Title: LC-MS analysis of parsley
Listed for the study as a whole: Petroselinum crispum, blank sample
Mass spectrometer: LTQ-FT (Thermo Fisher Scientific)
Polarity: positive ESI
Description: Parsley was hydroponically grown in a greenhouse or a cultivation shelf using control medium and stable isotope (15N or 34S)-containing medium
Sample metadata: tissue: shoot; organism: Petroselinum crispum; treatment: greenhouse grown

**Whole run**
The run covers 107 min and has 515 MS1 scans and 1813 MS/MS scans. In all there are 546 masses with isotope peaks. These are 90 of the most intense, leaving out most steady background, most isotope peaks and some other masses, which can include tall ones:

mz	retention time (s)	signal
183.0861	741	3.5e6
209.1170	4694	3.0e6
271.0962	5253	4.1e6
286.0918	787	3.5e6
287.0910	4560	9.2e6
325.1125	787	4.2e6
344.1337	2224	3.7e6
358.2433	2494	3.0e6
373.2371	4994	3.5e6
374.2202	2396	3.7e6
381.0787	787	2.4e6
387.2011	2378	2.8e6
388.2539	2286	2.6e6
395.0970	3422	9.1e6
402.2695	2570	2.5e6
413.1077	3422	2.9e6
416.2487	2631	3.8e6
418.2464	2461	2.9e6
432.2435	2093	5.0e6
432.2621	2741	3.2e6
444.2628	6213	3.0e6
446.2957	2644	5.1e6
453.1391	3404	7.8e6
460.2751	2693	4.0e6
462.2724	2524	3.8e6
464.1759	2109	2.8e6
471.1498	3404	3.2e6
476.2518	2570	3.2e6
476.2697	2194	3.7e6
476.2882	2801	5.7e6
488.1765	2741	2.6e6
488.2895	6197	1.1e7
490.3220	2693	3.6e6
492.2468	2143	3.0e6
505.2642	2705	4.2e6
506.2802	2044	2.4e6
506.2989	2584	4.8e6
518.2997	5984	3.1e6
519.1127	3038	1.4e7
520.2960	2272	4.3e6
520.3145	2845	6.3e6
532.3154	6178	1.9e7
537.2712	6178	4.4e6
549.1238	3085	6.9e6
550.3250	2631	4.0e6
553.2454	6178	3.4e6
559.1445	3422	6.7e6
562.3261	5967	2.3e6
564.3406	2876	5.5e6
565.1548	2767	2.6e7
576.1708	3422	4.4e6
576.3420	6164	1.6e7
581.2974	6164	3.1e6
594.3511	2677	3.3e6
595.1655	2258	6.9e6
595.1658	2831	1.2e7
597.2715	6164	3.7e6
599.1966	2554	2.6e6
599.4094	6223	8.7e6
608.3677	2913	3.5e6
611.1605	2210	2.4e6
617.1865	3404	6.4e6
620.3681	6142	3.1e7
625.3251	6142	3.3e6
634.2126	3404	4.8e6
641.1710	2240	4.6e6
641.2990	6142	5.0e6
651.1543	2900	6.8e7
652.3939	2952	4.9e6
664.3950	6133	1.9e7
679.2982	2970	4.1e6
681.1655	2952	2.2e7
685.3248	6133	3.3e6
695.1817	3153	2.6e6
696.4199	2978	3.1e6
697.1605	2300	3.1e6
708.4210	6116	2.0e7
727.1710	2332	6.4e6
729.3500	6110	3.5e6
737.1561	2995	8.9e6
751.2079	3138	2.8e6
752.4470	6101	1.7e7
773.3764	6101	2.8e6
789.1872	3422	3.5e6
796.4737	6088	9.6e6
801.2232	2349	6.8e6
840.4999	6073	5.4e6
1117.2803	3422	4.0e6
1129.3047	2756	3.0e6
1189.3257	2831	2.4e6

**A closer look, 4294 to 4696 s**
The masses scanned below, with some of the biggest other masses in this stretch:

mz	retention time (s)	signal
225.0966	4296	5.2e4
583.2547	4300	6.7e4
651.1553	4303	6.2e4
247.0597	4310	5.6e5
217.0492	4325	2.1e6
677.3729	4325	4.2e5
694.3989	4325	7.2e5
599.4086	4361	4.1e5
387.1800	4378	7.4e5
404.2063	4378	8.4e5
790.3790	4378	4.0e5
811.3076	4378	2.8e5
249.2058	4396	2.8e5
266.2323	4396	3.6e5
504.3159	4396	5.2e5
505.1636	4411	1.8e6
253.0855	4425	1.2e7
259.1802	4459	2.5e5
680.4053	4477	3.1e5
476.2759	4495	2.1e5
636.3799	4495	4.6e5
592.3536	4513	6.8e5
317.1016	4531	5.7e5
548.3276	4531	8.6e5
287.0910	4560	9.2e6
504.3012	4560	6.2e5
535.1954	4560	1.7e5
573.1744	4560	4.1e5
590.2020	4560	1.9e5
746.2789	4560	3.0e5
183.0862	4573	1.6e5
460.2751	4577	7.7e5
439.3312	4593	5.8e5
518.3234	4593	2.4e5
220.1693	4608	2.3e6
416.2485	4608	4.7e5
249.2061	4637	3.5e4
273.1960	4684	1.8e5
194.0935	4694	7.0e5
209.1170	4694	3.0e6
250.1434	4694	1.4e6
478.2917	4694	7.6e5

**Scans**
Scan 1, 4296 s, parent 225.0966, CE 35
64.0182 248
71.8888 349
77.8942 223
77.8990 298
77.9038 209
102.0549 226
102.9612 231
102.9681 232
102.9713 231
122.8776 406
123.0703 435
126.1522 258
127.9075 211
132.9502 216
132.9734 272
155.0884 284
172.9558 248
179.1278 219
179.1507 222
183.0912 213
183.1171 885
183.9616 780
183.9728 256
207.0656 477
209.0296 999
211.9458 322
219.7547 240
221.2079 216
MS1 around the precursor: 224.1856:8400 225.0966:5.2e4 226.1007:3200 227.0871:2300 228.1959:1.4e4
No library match. No confident formula.

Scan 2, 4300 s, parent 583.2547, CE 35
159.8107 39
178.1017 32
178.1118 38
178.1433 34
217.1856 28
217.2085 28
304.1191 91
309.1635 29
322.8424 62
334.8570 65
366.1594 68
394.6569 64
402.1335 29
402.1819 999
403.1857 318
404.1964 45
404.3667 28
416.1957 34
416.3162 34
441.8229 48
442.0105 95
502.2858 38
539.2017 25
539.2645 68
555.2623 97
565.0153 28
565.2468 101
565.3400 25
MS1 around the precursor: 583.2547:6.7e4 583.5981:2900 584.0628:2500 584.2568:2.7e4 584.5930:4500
Best ion formula, uncertain: C33H35N4O6+.
Annotated peaks:
304.1191: C16H18NO5+
366.1594: C24H20N3O+
402.1819: C24H24N3O3+
404.1964: C24H26N3O3+
539.2645: C32H35N4O4+ loss of CO2
555.2623: C32H35N4O5+ loss of CO
565.2468: C33H33N4O5+ loss of H2O

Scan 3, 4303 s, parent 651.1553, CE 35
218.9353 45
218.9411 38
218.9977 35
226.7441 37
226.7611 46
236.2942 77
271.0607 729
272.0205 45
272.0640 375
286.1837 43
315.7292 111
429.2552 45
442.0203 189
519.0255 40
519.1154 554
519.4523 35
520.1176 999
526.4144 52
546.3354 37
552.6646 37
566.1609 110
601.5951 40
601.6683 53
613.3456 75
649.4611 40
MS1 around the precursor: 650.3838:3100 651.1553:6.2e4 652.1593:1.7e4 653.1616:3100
Composition C29H31O17+; not identified further. A better scan would help confirm this.

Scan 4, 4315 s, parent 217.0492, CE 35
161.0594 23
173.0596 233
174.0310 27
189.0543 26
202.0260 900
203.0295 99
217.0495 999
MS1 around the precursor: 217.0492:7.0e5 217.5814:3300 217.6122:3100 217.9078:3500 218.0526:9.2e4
Tentatively Isobergaptene, COc1cc2occc2c2oc(=O)ccc12 or a related isomer (C12H8O4, [M+H]+).
Annotated peaks:
173.0596: C11H9O2+ loss of CO2
202.0260: C11H6O4+•
217.0495: precursor

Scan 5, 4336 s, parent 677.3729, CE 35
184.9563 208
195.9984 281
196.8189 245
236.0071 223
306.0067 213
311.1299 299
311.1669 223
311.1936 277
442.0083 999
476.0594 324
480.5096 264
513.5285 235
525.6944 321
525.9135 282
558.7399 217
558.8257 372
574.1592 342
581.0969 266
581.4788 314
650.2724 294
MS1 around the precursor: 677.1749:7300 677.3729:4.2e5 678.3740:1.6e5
Best ion formula, uncertain: C33H57O14+. This ion alone may not settle the call. Some main peaks are unassigned, so the spectrum may be mixed.

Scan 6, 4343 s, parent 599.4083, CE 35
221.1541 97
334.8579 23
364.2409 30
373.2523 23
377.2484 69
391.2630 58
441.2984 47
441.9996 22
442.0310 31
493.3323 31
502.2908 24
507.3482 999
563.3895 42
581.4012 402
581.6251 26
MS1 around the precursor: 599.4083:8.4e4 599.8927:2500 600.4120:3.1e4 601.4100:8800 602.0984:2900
Best ion formula, uncertain: C40H55O4+.
Annotated peaks:
221.1541: C14H21O2+
377.2484: C26H33O2+
391.2630: C27H35O2+
441.2984: C28H41O4+
507.3482: C33H47O4+ loss of C7H8
563.3895: C40H51O2+ loss of 2 H2O
581.4012: C40H53O3+ loss of H2O

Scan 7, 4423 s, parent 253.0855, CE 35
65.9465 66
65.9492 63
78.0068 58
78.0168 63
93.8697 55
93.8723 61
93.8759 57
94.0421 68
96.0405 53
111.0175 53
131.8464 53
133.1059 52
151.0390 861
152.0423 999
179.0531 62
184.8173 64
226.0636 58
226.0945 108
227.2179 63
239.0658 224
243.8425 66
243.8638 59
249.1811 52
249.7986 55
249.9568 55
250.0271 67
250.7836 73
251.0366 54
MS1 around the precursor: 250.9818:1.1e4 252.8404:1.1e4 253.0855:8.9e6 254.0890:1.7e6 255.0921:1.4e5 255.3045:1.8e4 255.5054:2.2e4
Composition C16H13O3+; not identified further. A better scan would help confirm this. Some main peaks are unassigned, so the spectrum may be mixed.

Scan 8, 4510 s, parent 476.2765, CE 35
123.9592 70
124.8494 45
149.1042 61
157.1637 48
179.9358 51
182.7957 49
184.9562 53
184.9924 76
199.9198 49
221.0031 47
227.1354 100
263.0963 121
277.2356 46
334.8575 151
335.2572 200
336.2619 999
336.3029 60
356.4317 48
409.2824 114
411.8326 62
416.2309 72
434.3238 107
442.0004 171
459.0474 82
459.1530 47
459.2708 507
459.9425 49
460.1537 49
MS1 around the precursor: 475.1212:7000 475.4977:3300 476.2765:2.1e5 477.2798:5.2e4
Best ion formula, uncertain: C23H43NO7P+.

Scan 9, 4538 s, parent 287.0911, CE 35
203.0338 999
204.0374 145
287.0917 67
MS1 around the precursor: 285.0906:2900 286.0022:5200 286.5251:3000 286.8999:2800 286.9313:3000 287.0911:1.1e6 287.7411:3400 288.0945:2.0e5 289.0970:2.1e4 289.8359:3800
Tentatively Pabulenol, C=C(C)C(O)COc1c2ccoc2cc2oc(=O)ccc12 or a related isomer (C16H14O5, [M+H]+).
Annotated peaks:
203.0338: C11H7O4+ loss of C5H8O
287.0917: precursor

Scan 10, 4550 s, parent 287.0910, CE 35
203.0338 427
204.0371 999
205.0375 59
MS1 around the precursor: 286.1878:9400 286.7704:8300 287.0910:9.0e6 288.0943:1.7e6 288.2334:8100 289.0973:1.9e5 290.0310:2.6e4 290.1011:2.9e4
Composition C16H15O5+; not identified further. A better scan would help confirm this. Some main peaks are unassigned, so the spectrum may be mixed.

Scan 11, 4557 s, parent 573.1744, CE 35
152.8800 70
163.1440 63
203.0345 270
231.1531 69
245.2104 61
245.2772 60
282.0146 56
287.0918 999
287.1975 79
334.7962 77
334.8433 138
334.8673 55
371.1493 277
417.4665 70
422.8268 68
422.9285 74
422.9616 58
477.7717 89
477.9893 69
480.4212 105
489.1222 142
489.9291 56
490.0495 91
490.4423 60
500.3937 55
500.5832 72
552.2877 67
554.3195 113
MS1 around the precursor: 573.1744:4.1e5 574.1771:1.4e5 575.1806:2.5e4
This mass peaks at the same time as that of scan 9, and together they fit one molecule, C16H14O5, as [M+H]+ there and [2M+H]+ here. So this ion is probably C32H29O10+.
Annotated peaks:
203.0345: C11H7O4+
287.0918: C16H15O5+
371.1493: C21H23O6+

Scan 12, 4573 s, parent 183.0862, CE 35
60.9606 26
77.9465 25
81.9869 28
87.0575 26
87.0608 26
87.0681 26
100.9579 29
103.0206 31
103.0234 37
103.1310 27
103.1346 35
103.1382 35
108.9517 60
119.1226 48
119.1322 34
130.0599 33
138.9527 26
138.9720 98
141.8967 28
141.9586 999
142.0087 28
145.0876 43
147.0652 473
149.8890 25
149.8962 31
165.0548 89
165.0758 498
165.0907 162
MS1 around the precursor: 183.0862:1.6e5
Composition C6H15O6+; not identified further. Some main peaks are unassigned, so the spectrum may be mixed.

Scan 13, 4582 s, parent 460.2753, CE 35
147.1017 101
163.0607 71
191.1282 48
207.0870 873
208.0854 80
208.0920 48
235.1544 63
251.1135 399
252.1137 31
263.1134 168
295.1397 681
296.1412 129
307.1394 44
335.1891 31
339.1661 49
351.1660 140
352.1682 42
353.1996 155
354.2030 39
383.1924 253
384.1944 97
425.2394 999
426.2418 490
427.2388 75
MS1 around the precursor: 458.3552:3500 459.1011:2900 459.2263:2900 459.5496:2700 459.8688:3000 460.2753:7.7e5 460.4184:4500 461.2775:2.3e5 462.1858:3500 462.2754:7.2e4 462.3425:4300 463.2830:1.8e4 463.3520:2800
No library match. No confident formula. Precursor loses H2O + NH3 to 425.2394.

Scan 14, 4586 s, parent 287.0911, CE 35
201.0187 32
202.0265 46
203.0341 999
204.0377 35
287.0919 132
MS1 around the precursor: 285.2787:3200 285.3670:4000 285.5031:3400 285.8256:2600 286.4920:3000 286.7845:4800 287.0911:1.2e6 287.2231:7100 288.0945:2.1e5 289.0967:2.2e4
Tentatively Pabulenol, C=C(C)C(O)COc1c2ccoc2cc2oc(=O)ccc12 or a related isomer (C16H14O5, [M+H]+).
Annotated peaks:
203.0341: C11H7O4+ loss of C5H8O
287.0919: precursor

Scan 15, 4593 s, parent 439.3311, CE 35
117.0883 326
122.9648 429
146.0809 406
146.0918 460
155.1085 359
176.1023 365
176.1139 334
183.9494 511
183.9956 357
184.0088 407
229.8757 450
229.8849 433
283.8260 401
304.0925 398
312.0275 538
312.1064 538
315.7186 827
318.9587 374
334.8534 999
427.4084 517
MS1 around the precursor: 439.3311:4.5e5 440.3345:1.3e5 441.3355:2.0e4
Best ion formula, uncertain: C28H43N2O2+. This ion alone may not settle the call. Some main peaks are unassigned, so the spectrum may be mixed.

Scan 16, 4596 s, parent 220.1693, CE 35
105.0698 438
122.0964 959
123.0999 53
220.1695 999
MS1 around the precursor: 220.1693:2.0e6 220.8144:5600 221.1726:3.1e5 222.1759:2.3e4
C14H22NO+; most likely C14H21NO as [M+H]+. No structure assigned.
Chance of each structure for C14H21NO [M+H]+:
3-methyl-N-(2-phenylethyl)pentanamide, CCC(C)CC(=O)NCCc1ccccc1 (13%)
Phenylethylamide 219.2, CCCCCC(=O)NCCc1ccccc1 (9%)
something else (78%)
Annotated peaks:
105.0698: C8H9+
122.0964: C8H12N+ loss of C6H10O
220.1695: precursor

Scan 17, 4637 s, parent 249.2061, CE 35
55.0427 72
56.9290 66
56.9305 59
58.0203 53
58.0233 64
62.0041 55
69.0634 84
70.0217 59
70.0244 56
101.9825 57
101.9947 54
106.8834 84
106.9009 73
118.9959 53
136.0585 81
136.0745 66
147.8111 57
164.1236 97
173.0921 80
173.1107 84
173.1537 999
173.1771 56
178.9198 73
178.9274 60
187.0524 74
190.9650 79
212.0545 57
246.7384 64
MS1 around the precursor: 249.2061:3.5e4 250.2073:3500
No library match. No confident formula.

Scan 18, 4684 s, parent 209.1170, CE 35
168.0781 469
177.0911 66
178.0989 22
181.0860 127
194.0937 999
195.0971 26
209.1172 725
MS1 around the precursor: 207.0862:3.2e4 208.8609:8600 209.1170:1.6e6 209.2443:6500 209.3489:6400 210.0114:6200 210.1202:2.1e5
Composition C12H17O3+; not identified further. Class: Phenol ethers.
Annotated peaks:
168.0781: C9H12O3+•
177.0911: C11H13O2+ loss of CH4O
181.0860: C10H13O3+ loss of C2H4
194.0937: C11H14O3+•
209.1172: precursor

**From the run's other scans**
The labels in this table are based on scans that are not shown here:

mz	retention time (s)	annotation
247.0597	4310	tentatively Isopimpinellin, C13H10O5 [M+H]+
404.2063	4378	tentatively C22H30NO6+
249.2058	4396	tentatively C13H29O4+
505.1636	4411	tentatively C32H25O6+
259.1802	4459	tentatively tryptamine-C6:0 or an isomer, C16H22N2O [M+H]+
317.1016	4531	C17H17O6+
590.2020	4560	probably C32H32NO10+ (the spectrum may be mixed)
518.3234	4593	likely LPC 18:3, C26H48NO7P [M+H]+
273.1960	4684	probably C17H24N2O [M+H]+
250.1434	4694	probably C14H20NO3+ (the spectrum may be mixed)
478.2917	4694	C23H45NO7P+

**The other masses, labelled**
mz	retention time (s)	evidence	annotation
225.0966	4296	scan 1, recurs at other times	unlabelled (perhaps background, or a peak's tail)
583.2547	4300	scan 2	tentatively C33H35N4O6+
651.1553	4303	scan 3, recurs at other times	probably C29H31O17+ (perhaps background, or a peak's tail)
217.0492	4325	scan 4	tentatively Isobergaptene or an isomer, C12H8O4 [M+H]+
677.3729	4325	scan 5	tentatively C33H57O14+ (the spectrum may be mixed)
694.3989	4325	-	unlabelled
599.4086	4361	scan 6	tentatively C40H55O4+
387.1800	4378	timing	probably [M+H]+ of the molecule that gives 404.2063 (tentatively C22H26O6)
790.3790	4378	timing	probably [2M+NH4]+ of the molecule that gives 404.2063 (tentatively C22H26O6)
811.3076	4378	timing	probably [2M+K]+ of the molecule that gives 404.2063 (tentatively C22H26O6)
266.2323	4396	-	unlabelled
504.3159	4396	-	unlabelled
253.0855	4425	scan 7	probably C16H13O3+ (the spectrum may be mixed)
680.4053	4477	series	likely a PEG-type polymer or detergent, in a series 44.026 Da apart in neutral mass
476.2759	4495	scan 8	tentatively C23H43NO7P+
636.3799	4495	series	likely a PEG-type polymer or detergent, in a series 44.026 Da apart in neutral mass
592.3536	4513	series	likely a PEG-type polymer or detergent, in a series 44.026 Da apart in neutral mass
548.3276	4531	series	likely a PEG-type polymer or detergent, in a series 44.026 Da apart in neutral mass
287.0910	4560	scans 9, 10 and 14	tentatively Pabulenol or an isomer, C16H14O5 [M+H]+
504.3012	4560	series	likely a PEG-type polymer or detergent, in a series 44.026 Da apart in neutral mass
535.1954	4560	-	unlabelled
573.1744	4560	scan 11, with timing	probably [2M+H]+ of the molecule that gives 287.0910 (tentatively Pabulenol or an isomer)
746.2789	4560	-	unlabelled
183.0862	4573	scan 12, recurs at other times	probably C6H15O6+ (the spectrum may be mixed) (perhaps background, or a peak's tail)
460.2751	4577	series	likely a PEG-type polymer or detergent, in a series 44.026 Da apart in neutral mass
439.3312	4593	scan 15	tentatively C28H43N2O2+ (the spectrum may be mixed)
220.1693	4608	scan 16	probably C14H21NO [M+H]+
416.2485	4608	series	likely a PEG-type polymer or detergent, in a series 44.026 Da apart in neutral mass
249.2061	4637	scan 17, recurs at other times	unlabelled (perhaps background, or a peak's tail)
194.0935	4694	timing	probably an in-source fragment of the molecule that gives 209.1170 (C12H17O3+)
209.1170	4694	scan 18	C12H17O3+

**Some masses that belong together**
- At 4378 s, 4 masses probably come from one molecule, C22H26O6: 404.2063 [M+NH4]+, 387.1800 [M+H]+, 790.3790 [2M+NH4]+ and 811.3076 [2M+K]+.
- At 4560 s, 2 masses probably come from one molecule, tentatively Pabulenol or an isomer (C16H14O5): 287.0910 [M+H]+ and 573.1744 [2M+H]+.